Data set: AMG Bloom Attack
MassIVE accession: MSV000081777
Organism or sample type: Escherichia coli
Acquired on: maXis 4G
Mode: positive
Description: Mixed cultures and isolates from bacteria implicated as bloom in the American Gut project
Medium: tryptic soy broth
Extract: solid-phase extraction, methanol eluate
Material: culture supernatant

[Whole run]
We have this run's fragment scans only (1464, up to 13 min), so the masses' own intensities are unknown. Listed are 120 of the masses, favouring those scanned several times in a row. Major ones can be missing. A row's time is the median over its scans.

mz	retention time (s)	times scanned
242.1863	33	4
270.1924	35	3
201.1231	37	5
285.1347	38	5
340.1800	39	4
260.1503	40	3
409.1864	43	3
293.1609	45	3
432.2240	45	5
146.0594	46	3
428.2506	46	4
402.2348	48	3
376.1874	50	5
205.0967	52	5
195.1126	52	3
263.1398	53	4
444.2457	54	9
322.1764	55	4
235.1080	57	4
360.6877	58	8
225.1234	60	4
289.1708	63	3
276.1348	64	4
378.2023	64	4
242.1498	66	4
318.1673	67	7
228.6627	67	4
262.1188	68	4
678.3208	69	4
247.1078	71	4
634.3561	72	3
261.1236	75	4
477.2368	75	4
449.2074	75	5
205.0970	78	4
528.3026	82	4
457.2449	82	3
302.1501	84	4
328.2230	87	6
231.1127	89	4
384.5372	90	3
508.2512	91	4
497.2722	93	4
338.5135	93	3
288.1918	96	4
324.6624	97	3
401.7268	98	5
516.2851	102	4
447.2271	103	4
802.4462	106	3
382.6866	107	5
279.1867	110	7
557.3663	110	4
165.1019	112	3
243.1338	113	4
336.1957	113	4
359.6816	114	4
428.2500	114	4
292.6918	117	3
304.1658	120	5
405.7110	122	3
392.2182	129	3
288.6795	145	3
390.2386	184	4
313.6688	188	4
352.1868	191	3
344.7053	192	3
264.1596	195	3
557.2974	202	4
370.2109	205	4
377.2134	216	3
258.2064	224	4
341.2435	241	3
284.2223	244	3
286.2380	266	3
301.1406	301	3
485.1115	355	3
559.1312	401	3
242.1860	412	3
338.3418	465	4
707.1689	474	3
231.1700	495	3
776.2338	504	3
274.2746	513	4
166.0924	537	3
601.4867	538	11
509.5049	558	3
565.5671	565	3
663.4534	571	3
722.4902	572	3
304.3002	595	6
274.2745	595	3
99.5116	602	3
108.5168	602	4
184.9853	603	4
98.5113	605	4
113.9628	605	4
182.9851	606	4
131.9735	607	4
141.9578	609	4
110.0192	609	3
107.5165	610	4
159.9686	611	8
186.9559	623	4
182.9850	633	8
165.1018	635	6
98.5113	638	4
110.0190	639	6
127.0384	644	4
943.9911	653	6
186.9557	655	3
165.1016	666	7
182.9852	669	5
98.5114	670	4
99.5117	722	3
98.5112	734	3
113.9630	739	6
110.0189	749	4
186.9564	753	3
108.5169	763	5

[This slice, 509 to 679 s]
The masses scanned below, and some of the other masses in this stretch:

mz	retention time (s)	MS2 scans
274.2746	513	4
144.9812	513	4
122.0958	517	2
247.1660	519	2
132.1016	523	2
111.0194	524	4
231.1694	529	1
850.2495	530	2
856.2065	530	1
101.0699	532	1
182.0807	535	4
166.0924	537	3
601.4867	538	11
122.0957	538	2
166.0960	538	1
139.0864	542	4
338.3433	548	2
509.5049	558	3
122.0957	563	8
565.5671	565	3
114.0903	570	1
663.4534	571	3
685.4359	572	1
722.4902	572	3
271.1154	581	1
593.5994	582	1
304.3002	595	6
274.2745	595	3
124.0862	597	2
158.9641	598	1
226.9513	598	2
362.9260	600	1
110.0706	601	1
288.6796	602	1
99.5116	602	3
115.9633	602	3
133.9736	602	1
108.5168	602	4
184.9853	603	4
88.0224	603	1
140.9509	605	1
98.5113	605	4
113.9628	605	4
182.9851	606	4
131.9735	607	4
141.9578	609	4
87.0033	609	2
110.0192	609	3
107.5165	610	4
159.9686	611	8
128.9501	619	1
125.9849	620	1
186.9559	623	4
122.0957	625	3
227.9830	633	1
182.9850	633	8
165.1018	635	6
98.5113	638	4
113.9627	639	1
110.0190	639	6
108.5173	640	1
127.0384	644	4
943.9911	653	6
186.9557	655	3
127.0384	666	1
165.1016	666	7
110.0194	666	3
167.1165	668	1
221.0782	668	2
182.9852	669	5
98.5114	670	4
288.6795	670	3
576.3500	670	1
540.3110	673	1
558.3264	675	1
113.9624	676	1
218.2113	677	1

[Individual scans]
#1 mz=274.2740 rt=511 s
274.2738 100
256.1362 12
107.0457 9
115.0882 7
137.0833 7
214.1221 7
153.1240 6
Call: The ion is C16H36NO2+. This scan alone may not settle the call.

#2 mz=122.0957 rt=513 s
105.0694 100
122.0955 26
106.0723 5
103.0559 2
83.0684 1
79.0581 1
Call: The ion is C8H12N+. (p = 1.00).
Fragment ions: 105.0694: C8H9+ loss of NH3; 122.0955: precursor

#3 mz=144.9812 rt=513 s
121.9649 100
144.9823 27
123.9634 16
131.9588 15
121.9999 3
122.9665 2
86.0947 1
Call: Reads as inorganic or metal-containing ion. (p = 0.80)

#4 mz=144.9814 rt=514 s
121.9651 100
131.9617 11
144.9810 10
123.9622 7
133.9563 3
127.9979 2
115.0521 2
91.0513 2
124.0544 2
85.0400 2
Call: Reads as inorganic or metal-containing ion. (p = 0.80)

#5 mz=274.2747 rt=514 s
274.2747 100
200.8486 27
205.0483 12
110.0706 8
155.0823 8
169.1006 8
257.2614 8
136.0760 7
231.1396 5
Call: Ion formula probably C16H36NO2+. This scan alone may not settle the call.

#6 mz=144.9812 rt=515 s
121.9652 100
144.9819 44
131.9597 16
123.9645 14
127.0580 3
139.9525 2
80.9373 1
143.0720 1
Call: Reads as inorganic or metal-containing ion. (p = 0.80)

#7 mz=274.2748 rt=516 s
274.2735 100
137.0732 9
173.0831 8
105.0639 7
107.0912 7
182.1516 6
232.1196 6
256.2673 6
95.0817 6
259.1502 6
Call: Ion formula probably C16H36NO2+. This scan alone may not settle the call.

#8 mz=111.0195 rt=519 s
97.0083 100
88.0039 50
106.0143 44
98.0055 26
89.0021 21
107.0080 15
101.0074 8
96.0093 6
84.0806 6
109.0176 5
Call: Low-mass fragments fit 96.0093 C4H2NO2+. No confident formula. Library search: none.

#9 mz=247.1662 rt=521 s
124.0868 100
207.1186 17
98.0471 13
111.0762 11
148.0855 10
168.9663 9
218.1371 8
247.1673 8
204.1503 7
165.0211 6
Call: The ion is C12H19N6+. (p = 0.93).
Fragment ions: 124.0868: C6H10N3+; 148.0855: C8H10N3+ loss of C4H9N3; 218.1371: C11H16N5+ loss of CH3N; 247.1673: precursor

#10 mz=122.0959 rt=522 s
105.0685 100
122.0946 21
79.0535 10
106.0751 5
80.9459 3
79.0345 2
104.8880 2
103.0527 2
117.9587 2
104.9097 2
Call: The ion is C8H12N+. (p = 1.00).
Fragment ions: 79.0535: C6H7+ loss of C2H5N; 105.0685: C8H9+ loss of NH3; 122.0946: precursor

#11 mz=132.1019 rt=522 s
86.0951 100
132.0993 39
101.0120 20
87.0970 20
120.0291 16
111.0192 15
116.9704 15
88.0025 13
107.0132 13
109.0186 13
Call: The ion is C6H14NO2+. This scan alone may not settle the call.

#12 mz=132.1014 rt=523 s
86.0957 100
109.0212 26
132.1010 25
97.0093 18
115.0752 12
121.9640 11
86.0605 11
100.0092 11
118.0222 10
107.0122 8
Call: Ion C6H14NO2+, likely [M+H]+ of C6H13NO2; structure open. (p = 0.98).
Fragment ions: 86.0605: C4H8NO+ loss of C2H6O; 86.0957: C5H12N+ loss of CH2O2; 115.0752: C6H11O2+ loss of NH3; 132.1010: precursor
Candidates for C6H13NO2 [M+H]+, with the chance of each: Leucine, CC(C)CC(N)C(=O)O, p=34%; not listed, p=66%

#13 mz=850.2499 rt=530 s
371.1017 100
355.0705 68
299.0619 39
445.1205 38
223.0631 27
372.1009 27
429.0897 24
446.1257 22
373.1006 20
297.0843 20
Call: Reads as siloxane background ion. (p = 0.95)

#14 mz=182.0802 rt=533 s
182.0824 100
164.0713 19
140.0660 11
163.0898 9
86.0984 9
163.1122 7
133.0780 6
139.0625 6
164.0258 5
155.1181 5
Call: The ion is C9H12NO3+. This scan alone may not settle the call.

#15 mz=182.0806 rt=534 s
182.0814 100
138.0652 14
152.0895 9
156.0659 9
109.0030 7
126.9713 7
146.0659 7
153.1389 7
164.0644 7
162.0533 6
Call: Ion formula probably C9H12NO3+. This scan alone may not settle the call.

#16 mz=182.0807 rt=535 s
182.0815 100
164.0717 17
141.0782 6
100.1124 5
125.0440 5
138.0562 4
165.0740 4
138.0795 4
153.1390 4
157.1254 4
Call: Ion formula probably C9H12NO3+. This scan alone may not settle the call.

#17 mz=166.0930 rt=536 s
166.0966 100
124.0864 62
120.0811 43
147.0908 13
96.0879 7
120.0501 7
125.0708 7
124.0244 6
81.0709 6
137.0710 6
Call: Mass differences fit C2H6O to 120.0501. No confident formula. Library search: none.

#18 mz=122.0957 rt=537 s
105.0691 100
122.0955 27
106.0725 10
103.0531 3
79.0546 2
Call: The ion is C8H12N+. (p = 1.00).
Fragment ions: 105.0691: C8H9+ loss of NH3; 122.0955: precursor

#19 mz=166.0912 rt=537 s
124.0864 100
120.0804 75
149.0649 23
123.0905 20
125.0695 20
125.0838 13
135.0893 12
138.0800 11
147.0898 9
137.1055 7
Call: Mass differences fit NH3 to 149.0649. No confident formula. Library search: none.

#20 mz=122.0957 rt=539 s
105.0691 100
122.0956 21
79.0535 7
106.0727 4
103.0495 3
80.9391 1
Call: The ion is C8H12N+. (p = 1.00).
Fragment ions: 79.0535: C6H7+ loss of C2H5N; 105.0691: C8H9+ loss of NH3; 122.0956: precursor

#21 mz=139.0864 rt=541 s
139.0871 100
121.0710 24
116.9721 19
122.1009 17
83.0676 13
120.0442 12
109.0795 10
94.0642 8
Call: Ion formula probably C7H11N2O+.

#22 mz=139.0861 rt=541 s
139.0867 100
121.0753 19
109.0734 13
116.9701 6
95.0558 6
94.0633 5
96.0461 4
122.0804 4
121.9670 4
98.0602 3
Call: The ion is C7H11N2O+. This scan alone may not settle the call.

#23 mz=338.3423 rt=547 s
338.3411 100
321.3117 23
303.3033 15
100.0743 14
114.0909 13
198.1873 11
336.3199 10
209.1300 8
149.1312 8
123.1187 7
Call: Ion formula probably C22H44NO+.

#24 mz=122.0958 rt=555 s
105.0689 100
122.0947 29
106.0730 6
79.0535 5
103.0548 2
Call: The ion is C8H12N+. (p = 1.00).
Fragment ions: 79.0535: C6H7+ loss of C2H5N; 105.0689: C8H9+ loss of NH3; 122.0947: precursor

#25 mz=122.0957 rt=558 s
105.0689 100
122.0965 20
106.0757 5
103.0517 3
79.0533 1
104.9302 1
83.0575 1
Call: The ion is C8H12N+. (p = 1.00).
Fragment ions: 105.0689: C8H9+ loss of NH3; 122.0965: precursor

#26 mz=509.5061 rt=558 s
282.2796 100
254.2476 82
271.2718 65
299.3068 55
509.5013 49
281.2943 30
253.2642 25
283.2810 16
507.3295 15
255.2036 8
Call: Ion C32H65N2O2+, likely [M+H]+ of C32H64N2O2; structure open. (p = 0.90).
Fragment ions: 253.2642: C16H33N2+; 254.2476: C16H32NO+; 255.2036: C14H27N2O2+; 271.2718: C16H35N2O+; 281.2943: C18H37N2+; 282.2796: C18H36NO+; 299.3068: C18H39N2O+; 509.5013: precursor
Candidates for C32H64N2O2 [M+H]+, with the chance of each: N-[2-(tetradecanoylamino)ethyl]hexadecanamide, CCCCCCCCCCCCCCCC(=O)NCCNC(=O)CCCCCCCCCCCCC, p=50%; not listed, p=50%

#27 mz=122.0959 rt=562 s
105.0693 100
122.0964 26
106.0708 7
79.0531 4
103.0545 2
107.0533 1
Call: The ion is C8H12N+. (p = 1.00). Class: Benzene and substituted derivatives.
Fragment ions: 105.0693: C8H9+ loss of NH3; 122.0964: precursor

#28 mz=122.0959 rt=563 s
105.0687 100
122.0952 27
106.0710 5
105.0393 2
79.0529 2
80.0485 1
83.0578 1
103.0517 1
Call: The ion is C8H12N+. (p = 1.00).
Fragment ions: 105.0687: C8H9+ loss of NH3; 122.0952: precursor

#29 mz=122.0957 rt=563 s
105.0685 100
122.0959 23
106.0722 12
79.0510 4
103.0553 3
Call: The ion is C8H12N+. (p = 1.00).
Fragment ions: 105.0685: C8H9+ loss of NH3; 122.0959: precursor

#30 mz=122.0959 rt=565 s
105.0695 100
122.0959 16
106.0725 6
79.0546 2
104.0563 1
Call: The ion is C8H12N+. (p = 1.00).
Fragment ions: 105.0695: C8H9+ loss of NH3; 122.0959: precursor

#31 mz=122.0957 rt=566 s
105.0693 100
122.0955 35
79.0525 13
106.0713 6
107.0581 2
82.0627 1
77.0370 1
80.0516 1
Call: The ion is C8H12N+. (p = 1.00). Class: Benzene and substituted derivatives.
Fragment ions: 79.0525: C6H7+ loss of C2H5N; 105.0693: C8H9+ loss of NH3; 122.0955: precursor

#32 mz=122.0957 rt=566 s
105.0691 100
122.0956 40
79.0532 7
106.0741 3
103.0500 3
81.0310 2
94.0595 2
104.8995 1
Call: The ion is C8H12N+. (p = 1.00).
Fragment ions: 79.0532: C6H7+ loss of C2H5N; 105.0691: C8H9+ loss of NH3; 122.0956: precursor

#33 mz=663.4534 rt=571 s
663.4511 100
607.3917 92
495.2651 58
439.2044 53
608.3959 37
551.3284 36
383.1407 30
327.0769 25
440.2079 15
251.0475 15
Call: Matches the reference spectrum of Tris(2,4-di-tert-butylphenyl)phosphate. Formula C42H63O4P, ion [M+H]+, structure CC(C)(C)c1ccc(OP(=O)(Oc2ccc(C(C)(C)C)cc2C(C)(C)C)Oc2ccc(C(C)(C)C)cc2C(C)(C)C)c(C(C)(C)C)c1.
Fragment ions: 383.1407: C22H24O4P+; 439.2044: C26H32O4P+; 495.2651: C30H40O4P+; 551.3284: C34H48O4P+; 607.3917: C38H56O4P+ loss of C4H8; 663.4511: precursor

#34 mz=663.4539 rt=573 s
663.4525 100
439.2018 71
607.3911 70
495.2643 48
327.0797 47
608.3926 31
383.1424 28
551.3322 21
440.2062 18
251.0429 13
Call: C42H63O4P, [M+H]+: Tris(2,4-di-tert-butylphenyl)phosphate or an isomer (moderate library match). CC(C)(C)c1ccc(OP(=O)(Oc2ccc(C(C)(C)C)cc2C(C)(C)C)Oc2ccc(C(C)(C)C)cc2C(C)(C)C)c(C(C)(C)C)c1.
Fragment ions: 383.1424: C22H24O4P+; 439.2018: C26H32O4P+; 495.2643: C30H40O4P+; 607.3911: C38H56O4P+ loss of C4H8; 663.4525: precursor

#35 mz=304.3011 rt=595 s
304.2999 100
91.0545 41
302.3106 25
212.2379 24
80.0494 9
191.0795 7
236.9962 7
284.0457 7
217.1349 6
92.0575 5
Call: Benzododecinium, CCCCCCCCCCCC[N+](C)(C)Cc1ccccc1 or a close isomer (C21H38N, [M]+). (p = 0.91).
Fragment ions: 80.0494: C5H6N+; 91.0545: C7H7+; 212.2379: C14H30N+ loss of C7H8; 304.2999: precursor

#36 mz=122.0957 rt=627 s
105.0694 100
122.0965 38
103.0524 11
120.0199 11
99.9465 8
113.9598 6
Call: The ion is C8H12N+. (p = 1.00).
Fragment ions: 105.0694: C8H9+ loss of NH3; 122.0965: precursor

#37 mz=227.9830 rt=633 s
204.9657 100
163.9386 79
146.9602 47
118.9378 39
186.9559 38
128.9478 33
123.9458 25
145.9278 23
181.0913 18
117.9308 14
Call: Reads as inorganic or metal-containing ion. This scan alone may not settle the call. (p = 0.78)

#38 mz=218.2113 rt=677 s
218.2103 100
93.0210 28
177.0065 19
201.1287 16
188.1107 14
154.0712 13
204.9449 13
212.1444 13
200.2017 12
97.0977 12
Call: Ion formula probably C12H28NO2+.

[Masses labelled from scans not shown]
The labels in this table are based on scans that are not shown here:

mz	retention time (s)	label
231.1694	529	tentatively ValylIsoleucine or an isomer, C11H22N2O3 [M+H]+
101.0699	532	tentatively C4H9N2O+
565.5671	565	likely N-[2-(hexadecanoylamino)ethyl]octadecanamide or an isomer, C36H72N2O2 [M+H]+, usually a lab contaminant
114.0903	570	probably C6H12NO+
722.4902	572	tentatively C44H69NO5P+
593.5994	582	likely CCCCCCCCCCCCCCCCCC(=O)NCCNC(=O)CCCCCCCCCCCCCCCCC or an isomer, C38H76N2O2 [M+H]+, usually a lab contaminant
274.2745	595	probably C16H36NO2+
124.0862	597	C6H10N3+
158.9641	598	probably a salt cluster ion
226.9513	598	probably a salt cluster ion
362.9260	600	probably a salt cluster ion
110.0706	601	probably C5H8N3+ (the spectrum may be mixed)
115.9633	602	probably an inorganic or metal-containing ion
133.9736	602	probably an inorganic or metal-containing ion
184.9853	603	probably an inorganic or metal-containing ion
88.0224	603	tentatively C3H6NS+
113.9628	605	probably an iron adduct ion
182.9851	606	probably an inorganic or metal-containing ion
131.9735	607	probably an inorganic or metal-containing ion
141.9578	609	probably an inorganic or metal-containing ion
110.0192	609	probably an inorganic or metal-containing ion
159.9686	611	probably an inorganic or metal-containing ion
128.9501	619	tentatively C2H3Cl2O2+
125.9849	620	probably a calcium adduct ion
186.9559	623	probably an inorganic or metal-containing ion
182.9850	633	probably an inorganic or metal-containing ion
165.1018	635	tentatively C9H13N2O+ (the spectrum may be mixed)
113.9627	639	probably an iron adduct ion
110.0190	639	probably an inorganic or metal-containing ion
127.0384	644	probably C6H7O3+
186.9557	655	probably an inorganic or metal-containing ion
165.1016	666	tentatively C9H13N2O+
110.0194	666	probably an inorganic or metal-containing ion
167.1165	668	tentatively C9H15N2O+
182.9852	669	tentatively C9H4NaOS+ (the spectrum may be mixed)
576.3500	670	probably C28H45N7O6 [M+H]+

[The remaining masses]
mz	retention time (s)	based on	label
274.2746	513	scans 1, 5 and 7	probably C16H36NO2+
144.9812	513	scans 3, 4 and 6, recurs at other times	probably an inorganic or metal-containing ion (perhaps background, or a peak's tail)
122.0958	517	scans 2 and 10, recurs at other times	C8H12N+ (perhaps background, or a peak's tail)
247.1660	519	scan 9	C12H19N6+
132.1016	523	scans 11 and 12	probably C6H13NO2 [M+H]+
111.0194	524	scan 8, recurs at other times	not assigned (perhaps background, or a peak's tail)
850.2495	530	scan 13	probably a siloxane background ion
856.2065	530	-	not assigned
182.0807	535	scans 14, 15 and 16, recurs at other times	probably C9H12NO3+ (perhaps background, or a peak's tail)
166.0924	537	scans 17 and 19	not assigned
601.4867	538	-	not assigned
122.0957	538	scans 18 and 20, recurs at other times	C8H12N+ (perhaps background, or a peak's tail)
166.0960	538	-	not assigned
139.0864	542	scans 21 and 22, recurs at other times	tentatively C7H11N2O+ (perhaps background, or a peak's tail)
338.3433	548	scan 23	tentatively C22H44NO+
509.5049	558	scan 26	probably C32H64N2O2 [M+H]+
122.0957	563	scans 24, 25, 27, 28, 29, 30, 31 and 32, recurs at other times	C8H12N+ (perhaps background, or a peak's tail)
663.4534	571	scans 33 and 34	putatively Tris(2,4-di-tert-butylphenyl)phosphate, C42H63O4P [M+H]+, usually a lab contaminant
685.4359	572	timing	probably [M+Na]+ of the molecule that gives 663.4534 (putatively Tris(2,4-di-tert-butylphenyl)phosphate), usually a lab contaminant
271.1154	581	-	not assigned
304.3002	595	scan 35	Benzododecinium or an isomer, C21H38N [M]+, usually a lab contaminant
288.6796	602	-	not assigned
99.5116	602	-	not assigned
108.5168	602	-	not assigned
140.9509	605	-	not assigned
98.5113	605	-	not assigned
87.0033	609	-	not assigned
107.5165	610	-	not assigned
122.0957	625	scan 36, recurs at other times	C8H12N+ (perhaps background, or a peak's tail)
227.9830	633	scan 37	probably an inorganic or metal-containing ion
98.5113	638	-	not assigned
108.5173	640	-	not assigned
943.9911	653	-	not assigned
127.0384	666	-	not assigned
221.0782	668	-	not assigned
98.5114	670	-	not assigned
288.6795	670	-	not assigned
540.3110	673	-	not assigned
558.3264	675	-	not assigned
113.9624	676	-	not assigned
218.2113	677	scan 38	tentatively C12H28NO2+

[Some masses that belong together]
- At 571 s, 2 masses probably come from one molecule, putatively Tris(2,4-di-tert-butylphenyl)phosphate (C42H63O4P), usually a lab contaminant: 663.4534 [M+H]+ and 685.4359 [M+Na]+.